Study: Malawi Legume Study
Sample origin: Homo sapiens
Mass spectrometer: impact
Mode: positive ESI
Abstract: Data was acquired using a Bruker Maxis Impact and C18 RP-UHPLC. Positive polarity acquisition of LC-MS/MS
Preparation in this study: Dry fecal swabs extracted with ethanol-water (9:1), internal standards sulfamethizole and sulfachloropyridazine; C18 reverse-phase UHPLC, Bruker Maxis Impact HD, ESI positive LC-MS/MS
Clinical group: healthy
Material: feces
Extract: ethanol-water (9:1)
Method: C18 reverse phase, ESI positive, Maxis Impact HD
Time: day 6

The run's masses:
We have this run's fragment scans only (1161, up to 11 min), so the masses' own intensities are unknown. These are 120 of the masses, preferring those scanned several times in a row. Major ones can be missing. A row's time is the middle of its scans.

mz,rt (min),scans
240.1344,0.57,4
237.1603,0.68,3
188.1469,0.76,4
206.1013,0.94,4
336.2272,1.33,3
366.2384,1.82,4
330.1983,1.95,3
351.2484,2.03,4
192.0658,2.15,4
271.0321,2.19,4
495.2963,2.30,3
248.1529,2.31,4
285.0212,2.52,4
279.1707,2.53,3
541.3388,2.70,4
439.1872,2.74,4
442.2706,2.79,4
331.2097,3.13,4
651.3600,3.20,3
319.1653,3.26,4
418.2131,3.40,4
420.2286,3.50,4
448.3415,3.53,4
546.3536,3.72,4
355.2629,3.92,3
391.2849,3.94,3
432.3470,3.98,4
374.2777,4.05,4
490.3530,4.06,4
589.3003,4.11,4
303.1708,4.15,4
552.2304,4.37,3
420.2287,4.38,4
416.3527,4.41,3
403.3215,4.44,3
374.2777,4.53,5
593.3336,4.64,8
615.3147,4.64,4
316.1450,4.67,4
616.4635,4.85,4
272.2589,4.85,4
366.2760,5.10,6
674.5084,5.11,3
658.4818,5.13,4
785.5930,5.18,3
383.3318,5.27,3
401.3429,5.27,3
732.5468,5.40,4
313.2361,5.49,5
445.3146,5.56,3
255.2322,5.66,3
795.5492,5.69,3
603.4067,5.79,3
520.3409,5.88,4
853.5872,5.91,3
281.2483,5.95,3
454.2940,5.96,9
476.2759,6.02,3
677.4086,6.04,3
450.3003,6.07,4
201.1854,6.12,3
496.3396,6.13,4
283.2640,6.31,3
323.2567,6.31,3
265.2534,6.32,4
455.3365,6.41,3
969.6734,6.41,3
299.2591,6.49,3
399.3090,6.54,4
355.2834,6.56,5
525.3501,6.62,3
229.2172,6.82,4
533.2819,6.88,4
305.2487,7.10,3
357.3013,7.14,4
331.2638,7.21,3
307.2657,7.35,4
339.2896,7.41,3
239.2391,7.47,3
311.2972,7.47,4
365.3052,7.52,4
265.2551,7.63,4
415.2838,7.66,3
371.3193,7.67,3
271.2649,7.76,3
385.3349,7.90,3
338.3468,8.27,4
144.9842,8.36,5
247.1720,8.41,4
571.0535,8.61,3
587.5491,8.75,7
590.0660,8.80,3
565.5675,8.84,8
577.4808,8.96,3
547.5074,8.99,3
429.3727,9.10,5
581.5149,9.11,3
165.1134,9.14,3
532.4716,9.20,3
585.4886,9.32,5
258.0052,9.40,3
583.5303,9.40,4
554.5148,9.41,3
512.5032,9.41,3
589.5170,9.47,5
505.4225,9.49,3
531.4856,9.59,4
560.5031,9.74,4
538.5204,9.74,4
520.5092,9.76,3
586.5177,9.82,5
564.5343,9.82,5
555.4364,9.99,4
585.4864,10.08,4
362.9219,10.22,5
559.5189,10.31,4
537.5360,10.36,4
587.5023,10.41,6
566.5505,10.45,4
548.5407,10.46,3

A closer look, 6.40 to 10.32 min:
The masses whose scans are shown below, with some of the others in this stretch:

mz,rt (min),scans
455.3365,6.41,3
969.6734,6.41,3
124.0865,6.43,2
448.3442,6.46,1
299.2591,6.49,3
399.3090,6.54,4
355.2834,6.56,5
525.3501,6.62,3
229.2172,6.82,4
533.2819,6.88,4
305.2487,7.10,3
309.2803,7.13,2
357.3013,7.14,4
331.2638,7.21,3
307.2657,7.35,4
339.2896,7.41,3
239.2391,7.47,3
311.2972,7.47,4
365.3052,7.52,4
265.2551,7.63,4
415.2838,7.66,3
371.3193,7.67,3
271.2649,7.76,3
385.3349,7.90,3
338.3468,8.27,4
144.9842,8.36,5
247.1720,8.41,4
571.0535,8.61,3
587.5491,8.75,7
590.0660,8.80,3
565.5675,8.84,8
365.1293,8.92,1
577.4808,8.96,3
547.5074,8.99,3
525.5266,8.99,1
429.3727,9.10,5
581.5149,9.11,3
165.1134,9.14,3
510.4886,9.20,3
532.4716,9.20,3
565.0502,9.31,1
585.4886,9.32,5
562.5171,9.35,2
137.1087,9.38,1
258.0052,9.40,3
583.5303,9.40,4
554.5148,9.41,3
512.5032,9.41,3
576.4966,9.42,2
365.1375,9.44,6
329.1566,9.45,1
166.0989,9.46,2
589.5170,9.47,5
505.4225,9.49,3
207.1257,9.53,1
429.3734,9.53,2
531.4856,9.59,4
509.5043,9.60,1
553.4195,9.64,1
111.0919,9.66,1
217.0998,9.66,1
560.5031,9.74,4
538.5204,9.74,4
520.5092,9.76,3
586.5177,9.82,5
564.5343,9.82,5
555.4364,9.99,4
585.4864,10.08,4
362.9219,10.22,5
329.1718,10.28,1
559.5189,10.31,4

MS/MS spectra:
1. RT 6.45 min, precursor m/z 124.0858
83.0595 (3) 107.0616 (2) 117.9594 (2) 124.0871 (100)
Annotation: The ion is C6H10N3+.
Fragment ions:
124.0871 = C6H10N3+ precursor
107.0616 = C6H7N2+ (loss of NH3)
83.0595 = C4H7N2+ (loss of C2H3N)

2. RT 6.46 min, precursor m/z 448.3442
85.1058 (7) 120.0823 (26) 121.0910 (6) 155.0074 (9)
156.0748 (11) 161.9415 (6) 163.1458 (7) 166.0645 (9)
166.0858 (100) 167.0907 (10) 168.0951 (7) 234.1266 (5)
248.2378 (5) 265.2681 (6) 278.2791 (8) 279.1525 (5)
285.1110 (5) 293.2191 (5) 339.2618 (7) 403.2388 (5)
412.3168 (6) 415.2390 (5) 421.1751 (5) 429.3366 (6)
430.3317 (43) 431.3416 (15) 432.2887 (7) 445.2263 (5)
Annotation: The ion is C27H46NO4+. Class: Carboxylic acids and derivatives.
Fragment ions:
431.3416 = C27H45NO3+•
430.3317 = C27H44NO3+ (loss of H2O)
248.2378 = C17H30N+
234.1266 = C17H16N+
166.0858 = C9H12NO2+
166.0645 = C12H8N+

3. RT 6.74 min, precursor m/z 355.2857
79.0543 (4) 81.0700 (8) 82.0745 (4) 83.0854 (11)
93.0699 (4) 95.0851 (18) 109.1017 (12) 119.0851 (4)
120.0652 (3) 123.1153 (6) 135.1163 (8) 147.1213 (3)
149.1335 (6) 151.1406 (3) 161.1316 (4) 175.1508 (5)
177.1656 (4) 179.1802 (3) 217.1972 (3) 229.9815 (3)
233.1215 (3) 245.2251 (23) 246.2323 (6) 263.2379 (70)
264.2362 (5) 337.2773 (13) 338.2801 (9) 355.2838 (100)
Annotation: [M+H]+ of C21H38O4. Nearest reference: MG 18:2; the fit is partial. Double-bond position and branching are not determined. Compound class: monoacylglycerol.
Fragment ions:
355.2838 = C21H39O4+ precursor
263.2379 = C18H31O+ (loss of C3H8O3)
245.2251 = C18H29+
179.1802 = C13H23+
161.1316 = C12H17+
149.1335 = C11H17+
135.1163 = C10H15+
119.0851 = C9H11+
109.1017 = C8H13+
95.0851 = C7H11+
93.0699 = C7H9+
83.0854 = C6H11+
81.0700 = C6H9+
79.0543 = C6H7+

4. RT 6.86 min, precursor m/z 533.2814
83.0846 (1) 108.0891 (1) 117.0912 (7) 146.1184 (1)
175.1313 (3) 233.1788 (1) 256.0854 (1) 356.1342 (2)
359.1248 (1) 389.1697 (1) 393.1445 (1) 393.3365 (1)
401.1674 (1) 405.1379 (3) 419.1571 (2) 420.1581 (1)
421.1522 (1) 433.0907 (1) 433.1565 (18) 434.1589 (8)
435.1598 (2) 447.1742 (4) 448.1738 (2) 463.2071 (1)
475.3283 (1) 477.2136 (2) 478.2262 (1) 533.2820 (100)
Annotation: Tentatively 2-Anilino-3-methyl-6-(dibutylamino)fluoran, CCCCN(CCCC)c1ccc2c(c1)Oc1cc(C)c(Nc3ccccc3)cc1C21OC(=O)c2ccccc21 or a related isomer (C35H36N2O3, [M+H]+). Class: Benzopyrans. A better scan would help confirm this.
Ranked candidates for C35H36N2O3 [M+H]+:
2-Anilino-3-methyl-6-(dibutylamino)fluoran, CCCCN(CCCC)c1ccc2c(c1)Oc1cc(C)c(Nc3ccccc3)cc1C21OC(=O)c2ccccc21: 47%
CCCCN(CCCC)c1ccc2c(c1)Oc1cc(Nc3ccccc3)c(C)cc1C21OC(=O)c2ccccc21: 4%
CCCCN(CCCC)c1ccc2c(c1)C1(OC(=O)c3ccccc31)c1cc(Nc3ccccc3)c(C)cc1O2: 3%
something else: 46%
Fragment ions:
533.2820 = C35H37N2O3+ precursor
433.1565 = C28H21N2O3+
421.1522 = C27H21N2O3+
420.1581 = C28H22NO3+
405.1379 = C27H19NO3+•
401.1674 = C28H21N2O+
146.1184 = C7H16NO2+
117.0912 = C6H13O2+
83.0846 = C6H11+

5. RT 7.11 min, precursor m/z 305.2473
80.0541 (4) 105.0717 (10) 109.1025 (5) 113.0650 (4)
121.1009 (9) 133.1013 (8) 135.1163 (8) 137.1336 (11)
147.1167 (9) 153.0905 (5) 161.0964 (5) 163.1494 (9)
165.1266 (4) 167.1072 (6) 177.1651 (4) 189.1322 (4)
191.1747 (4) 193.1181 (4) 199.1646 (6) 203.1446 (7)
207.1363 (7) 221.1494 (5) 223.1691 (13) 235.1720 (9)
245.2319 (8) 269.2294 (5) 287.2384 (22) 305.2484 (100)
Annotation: The ion is C20H33O2+.
Fragment ions:
305.2484 = C20H33O2+ precursor
287.2384 = C20H31O+ (loss of H2O)
223.1691 = C14H23O2+ (loss of C6H10)
203.1446 = C14H19O+
177.1651 = C13H21+
167.1072 = C10H15O2+
165.1266 = C11H17O+
163.1494 = C12H19+
161.0964 = C11H13O+
153.0905 = C9H13O2+
147.1167 = C11H15+
137.1336 = C10H17+
135.1163 = C10H15+
133.1013 = C10H13+
121.1009 = C9H13+
109.1025 = C8H13+

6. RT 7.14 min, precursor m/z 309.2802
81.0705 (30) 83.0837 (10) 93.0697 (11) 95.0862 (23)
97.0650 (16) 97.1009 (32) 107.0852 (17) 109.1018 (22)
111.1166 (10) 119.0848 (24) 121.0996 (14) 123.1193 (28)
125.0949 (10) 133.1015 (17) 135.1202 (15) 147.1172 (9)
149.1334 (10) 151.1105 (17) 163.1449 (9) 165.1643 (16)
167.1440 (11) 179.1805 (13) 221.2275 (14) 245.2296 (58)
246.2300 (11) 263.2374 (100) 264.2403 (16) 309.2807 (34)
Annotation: Likely formula C20H36O2 ([M+H]+, ion C20H37O2+). Class: Fatty Acyls.
Fragment ions:
309.2807 = C20H37O2+ precursor
263.2374 = C18H31O+ (loss of C2H6O)
221.2275 = C16H29+ (loss of C4H8O2)
179.1805 = C13H23+
167.1440 = C11H19O+
165.1643 = C12H21+
149.1334 = C11H17+
147.1172 = C11H15+
133.1015 = C10H13+
125.0949 = C8H13O+
119.0848 = C9H11+
111.1166 = C8H15+
109.1018 = C8H13+
107.0852 = C8H11+
97.1009 = C7H13+
97.0650 = C6H9O+
95.0862 = C7H11+
93.0697 = C7H9+
81.0705 = C6H9+

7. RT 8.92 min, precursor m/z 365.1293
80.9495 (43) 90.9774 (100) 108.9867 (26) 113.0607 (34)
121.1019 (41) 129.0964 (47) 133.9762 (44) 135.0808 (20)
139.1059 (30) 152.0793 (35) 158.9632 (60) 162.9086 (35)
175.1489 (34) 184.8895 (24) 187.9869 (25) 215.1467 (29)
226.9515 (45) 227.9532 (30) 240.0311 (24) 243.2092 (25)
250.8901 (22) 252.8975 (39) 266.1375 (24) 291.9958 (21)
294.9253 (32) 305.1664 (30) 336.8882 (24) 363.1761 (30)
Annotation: Low-mass fragments fit 121.1019 C9H13+, 113.0607 C6H9O2+.

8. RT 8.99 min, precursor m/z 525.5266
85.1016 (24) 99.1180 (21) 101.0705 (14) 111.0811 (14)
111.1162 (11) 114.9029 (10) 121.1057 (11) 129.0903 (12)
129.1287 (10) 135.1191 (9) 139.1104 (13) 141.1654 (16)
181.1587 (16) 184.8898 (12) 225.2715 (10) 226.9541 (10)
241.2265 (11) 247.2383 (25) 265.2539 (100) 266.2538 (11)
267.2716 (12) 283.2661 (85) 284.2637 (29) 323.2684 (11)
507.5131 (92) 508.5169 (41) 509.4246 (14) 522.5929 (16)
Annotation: Best ion formula, uncertain: C34H69O3+.

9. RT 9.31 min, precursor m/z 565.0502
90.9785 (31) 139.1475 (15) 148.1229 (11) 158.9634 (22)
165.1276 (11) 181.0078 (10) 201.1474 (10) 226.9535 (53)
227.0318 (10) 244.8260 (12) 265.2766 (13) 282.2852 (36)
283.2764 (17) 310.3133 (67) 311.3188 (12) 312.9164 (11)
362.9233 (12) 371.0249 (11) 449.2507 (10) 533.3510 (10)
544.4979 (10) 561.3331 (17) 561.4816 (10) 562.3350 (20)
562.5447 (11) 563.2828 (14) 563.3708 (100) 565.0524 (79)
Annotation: Low-mass fragments fit 139.1475 C10H19+.

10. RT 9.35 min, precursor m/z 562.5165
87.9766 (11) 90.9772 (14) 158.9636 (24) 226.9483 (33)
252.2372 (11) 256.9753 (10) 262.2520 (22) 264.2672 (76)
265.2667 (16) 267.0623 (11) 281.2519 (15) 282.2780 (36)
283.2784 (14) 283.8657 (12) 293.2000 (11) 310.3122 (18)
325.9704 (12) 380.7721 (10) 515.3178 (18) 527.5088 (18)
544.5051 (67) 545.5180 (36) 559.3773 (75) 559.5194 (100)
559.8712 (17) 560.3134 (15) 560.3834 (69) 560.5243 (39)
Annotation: The ion is C36H68NO3+. A better scan would help confirm this.

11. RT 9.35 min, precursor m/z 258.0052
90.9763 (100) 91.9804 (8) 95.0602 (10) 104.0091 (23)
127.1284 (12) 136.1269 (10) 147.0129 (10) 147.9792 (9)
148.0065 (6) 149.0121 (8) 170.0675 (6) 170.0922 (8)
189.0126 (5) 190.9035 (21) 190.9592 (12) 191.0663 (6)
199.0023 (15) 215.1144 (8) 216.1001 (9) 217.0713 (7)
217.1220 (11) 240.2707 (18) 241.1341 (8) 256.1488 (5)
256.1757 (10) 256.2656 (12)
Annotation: Likely inorganic or metal-containing ion. A better scan would help confirm this.

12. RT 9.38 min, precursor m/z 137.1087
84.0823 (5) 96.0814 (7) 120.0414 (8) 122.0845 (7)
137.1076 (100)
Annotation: Best ion formula, uncertain: C8H13N2+. A better scan would help confirm this.
Fragment ions:
137.1076 = C8H13N2+ precursor
122.0845 = C7H10N2+•
96.0814 = C6H10N+ (loss of C2H3N)

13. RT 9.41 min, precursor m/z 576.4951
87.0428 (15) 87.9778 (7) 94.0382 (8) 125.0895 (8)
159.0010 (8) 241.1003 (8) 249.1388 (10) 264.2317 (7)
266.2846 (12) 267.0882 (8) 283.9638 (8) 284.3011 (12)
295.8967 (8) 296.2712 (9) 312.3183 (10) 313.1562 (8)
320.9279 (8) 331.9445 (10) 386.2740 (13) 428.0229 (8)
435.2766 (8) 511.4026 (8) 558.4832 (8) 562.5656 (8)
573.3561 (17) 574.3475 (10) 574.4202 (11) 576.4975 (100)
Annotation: The ion is C34H67NNaO4+. Another ion of the same compound would help confirm this.

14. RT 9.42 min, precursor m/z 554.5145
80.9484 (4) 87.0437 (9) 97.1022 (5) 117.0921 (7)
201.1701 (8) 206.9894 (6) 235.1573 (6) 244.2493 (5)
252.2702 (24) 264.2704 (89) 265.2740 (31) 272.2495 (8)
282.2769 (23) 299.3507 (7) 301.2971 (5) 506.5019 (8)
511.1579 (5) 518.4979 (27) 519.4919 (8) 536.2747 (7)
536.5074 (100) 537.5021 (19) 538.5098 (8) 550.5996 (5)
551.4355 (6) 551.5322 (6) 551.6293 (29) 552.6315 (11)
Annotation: Likely formula C34H67NO4 ([M+H]+, ion C34H68NO4+). A better scan would help confirm this.
Fragment ions:
536.5074 = C34H66NO3+ (loss of H2O)
264.2704 = C18H34N+
252.2702 = C17H34N+
117.0921 = C6H13O2+
97.1022 = C7H13+
87.0437 = C4H7O2+

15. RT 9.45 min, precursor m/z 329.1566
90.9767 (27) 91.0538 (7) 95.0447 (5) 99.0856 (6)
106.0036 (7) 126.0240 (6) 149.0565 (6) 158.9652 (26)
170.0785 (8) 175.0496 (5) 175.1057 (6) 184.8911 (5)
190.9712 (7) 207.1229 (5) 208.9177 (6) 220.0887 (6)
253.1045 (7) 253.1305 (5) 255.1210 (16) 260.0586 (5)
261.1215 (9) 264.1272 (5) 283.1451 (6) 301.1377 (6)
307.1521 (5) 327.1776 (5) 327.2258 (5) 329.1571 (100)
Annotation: Low-mass fragments fit 91.0538 C7H7+.

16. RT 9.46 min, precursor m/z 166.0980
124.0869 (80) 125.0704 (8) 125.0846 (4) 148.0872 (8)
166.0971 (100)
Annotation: Likely formula C8H11N3O ([M+H]+, ion C8H12N3O+). A better scan would help confirm this.
Fragment ions:
166.0971 = C8H12N3O+ precursor
148.0872 = C8H10N3+ (loss of H2O)
125.0704 = C6H9N2O+ (loss of C2H3N)
124.0869 = C6H10N3+ (loss of C2H2O)

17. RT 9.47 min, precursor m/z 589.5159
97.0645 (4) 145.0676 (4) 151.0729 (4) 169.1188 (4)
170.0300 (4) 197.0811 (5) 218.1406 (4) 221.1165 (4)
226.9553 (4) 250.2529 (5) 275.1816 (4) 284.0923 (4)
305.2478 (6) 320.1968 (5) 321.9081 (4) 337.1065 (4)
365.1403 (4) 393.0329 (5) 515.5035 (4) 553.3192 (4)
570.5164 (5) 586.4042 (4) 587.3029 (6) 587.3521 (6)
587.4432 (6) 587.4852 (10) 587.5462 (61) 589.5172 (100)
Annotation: The ion is C36H70NaO4+. Another ion of the same compound would help confirm this.

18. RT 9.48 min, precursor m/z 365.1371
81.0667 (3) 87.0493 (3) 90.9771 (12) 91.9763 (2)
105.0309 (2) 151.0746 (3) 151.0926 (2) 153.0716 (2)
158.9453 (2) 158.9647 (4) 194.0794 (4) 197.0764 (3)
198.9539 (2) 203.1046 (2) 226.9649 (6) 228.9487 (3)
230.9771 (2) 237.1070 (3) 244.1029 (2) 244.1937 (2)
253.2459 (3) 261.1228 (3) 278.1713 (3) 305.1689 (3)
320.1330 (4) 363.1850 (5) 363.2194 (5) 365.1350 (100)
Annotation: Best ion formula, uncertain: C20H22NaO5+. A better scan would help confirm this.

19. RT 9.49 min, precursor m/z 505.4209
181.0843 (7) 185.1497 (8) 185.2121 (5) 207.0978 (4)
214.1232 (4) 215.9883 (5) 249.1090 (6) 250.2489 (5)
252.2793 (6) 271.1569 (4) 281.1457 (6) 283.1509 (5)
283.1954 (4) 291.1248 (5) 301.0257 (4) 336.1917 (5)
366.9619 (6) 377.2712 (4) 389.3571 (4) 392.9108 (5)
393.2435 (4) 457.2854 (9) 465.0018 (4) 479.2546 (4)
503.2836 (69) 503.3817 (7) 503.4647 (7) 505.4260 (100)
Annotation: Best ion formula, uncertain: C30H58NaO4+. Another ion of the same compound would help confirm this.

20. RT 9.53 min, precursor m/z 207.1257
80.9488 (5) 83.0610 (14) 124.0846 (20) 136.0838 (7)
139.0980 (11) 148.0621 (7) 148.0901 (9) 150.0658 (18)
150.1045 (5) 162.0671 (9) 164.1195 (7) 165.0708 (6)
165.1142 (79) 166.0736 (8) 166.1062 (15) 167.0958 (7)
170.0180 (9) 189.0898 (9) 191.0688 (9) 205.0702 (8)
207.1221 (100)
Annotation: Losses from the precursor: C2H2O to 165.1142, C2H7N to 162.0671. Low-mass fragments fit 83.0610 C4H7N2+.

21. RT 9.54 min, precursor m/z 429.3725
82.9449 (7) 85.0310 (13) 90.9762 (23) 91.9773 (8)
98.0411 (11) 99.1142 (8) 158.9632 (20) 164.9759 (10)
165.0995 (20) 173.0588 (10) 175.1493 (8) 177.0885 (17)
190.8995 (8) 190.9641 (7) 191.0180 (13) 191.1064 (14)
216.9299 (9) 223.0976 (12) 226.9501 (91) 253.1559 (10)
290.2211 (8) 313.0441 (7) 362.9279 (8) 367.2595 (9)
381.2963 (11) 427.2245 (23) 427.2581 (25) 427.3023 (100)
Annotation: The ion is C29H49O2+. A better scan would help confirm this. Some main peaks are unassigned, so the spectrum may be mixed.

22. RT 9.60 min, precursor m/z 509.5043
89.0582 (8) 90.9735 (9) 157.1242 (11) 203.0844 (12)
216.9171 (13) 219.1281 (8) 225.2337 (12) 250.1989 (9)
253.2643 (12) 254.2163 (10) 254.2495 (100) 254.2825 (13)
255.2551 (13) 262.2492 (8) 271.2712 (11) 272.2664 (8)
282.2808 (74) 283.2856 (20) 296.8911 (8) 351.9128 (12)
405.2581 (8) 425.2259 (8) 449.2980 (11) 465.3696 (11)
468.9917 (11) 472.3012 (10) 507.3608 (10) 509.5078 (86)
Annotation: Tentatively N-[2-(tetradecanoylamino)ethyl]hexadecanamide, CCCCCCCCCCCCCCCC(=O)NCCNC(=O)CCCCCCCCCCCCC or a related isomer (C32H64N2O2, [M+H]+). A better scan would help confirm this.
Fragment ions:
509.5078 = C32H65N2O2+ precursor
282.2808 = C18H36NO+
254.2825 = C17H36N+
254.2495 = C16H32NO+
253.2643 = C16H33N2+
225.2337 = C14H29N2+

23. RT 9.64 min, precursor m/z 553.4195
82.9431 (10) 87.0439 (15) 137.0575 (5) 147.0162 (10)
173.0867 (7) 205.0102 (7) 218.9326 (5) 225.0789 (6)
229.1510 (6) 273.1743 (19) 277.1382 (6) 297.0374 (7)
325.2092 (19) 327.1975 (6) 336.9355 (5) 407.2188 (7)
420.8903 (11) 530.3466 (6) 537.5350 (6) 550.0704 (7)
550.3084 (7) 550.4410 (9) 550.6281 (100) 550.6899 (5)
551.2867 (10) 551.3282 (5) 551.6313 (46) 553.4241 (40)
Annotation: Best ion formula, uncertain: C34H58NaO4+. A better scan would help confirm this. Some main peaks are unassigned, so the spectrum may be mixed.

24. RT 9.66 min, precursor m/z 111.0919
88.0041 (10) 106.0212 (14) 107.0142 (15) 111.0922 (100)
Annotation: Best ion formula, uncertain: C6H11N2+.

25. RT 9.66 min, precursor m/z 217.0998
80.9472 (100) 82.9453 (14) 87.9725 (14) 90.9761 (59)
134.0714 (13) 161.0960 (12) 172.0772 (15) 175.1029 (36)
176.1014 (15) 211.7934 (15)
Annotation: Likely inorganic or metal-containing ion. A better scan would help confirm this.

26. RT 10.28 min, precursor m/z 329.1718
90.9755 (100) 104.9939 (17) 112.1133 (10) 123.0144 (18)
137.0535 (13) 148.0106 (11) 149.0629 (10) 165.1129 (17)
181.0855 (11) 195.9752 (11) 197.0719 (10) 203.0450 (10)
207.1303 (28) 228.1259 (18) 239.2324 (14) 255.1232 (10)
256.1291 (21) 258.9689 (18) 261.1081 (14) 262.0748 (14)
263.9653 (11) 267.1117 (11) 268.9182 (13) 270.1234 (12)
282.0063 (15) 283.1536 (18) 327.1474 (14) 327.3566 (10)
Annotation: Losses from the precursor: C5H8 to 261.1081. Low-mass fragments fit 112.1133 C7H14N+.

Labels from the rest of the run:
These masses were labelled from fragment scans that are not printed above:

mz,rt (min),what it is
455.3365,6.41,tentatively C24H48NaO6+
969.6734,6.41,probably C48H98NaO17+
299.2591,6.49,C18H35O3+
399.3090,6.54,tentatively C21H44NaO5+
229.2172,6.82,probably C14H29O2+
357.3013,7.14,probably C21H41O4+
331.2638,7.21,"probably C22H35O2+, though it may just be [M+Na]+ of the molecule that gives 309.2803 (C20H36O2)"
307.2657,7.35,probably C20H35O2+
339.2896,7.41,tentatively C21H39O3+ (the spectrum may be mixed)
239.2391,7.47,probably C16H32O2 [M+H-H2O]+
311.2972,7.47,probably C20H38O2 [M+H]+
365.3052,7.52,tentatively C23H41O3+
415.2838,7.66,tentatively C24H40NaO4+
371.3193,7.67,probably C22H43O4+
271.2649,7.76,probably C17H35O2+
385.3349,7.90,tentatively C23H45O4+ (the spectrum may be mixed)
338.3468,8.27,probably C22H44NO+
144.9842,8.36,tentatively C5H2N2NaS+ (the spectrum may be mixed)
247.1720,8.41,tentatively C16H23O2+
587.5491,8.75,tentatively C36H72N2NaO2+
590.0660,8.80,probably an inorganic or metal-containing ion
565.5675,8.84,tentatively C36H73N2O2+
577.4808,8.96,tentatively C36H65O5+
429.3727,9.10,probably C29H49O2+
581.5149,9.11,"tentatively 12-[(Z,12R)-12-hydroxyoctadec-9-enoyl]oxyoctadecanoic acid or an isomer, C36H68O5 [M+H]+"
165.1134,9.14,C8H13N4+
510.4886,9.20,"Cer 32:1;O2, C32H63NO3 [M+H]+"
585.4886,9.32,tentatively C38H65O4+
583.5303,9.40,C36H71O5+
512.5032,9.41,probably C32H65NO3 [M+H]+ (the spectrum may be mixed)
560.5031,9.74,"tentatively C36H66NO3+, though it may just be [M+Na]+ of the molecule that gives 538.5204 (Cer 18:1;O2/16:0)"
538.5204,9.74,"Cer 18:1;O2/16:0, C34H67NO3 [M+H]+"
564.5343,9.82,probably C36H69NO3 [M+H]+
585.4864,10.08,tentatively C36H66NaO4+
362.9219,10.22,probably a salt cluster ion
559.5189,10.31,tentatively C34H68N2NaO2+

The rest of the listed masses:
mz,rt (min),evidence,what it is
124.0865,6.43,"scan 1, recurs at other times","C6H10N3+ (perhaps background, or a peak's tail)"
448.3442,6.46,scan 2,C27H46NO4+
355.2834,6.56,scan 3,"tentatively MG 18:2 or an isomer, C21H38O4 [M+H]+"
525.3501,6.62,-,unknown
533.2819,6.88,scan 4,"tentatively 2-Anilino-3-methyl-6-(dibutylamino)fluoran or an isomer, C35H36N2O3 [M+H]+, usually a lab contaminant"
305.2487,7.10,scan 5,C20H33O2+
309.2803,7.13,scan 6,probably C20H36O2 [M+H]+
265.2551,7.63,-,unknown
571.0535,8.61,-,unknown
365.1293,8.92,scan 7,unknown
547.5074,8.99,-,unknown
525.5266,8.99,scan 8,tentatively C34H69O3+
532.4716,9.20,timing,probably [M+Na]+ of the molecule that gives 510.4886 (Cer 32:1;O2)
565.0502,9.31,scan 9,unknown
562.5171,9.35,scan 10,probably C36H68NO3+
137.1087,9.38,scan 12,tentatively C8H13N2+
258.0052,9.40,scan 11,probably an inorganic or metal-containing ion
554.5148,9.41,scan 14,probably C34H67NO4 [M+H]+
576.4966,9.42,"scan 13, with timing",probably [M+Na]+ of the molecule that gives 554.5148 (C34H67NO4)
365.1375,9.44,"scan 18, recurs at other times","tentatively C20H22NaO5+ (perhaps background, or a peak's tail)"
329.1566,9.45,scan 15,unknown
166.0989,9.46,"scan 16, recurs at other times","probably C8H11N3O [M+H]+ (perhaps background, or a peak's tail)"
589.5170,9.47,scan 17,probably C36H70NaO4+
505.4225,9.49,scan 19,tentatively C30H58NaO4+
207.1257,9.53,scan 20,unknown
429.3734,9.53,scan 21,probably C29H49O2+ (the spectrum may be mixed)
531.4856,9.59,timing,"probably [M+Na]+ of the molecule that gives 509.5043 (C32H64N2O2), usually a lab contaminant"
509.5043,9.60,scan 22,"tentatively N-[2-(tetradecanoylamino)ethyl]hexadecanamide or an isomer, C32H64N2O2 [M+H]+, usually a lab contaminant"
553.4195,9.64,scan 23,tentatively C34H58NaO4+ (the spectrum may be mixed)
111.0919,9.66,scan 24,tentatively C6H11N2+
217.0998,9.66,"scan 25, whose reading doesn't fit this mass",unknown
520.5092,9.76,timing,probably [M+H-H2O]+ of the molecule that gives 538.5204 (Cer 18:1;O2/16:0)
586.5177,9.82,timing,probably [M+Na]+ of the molecule that gives 564.5343 (C36H69NO3)
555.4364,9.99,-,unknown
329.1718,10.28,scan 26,unknown

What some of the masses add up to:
- At 9.20 min, 2 masses probably come from one molecule, Cer 32:1;O2 (C32H63NO3): 510.4886 [M+H]+ and 532.4716 [M+Na]+.
- At 9.41 min, 2 masses probably come from one molecule, C34H67NO4: 554.5148 [M+H]+ and 576.4966 [M+Na]+.
- At 9.60 min, 2 masses probably come from one molecule, tentatively N-[2-(tetradecanoylamino)ethyl]hexadecanamide or an isomer (C32H64N2O2), usually a lab contaminant: 509.5043 [M+H]+ and 531.4856 [M+Na]+.
- At 9.74 min, 2 masses probably come from one molecule, Cer 18:1;O2/16:0 (C34H67NO3): 538.5204 [M+H]+ and 520.5092 [M+H-H2O]+.
- At 9.82 min, 2 masses probably come from one molecule, C36H69NO3: 564.5343 [M+H]+ and 586.5177 [M+Na]+.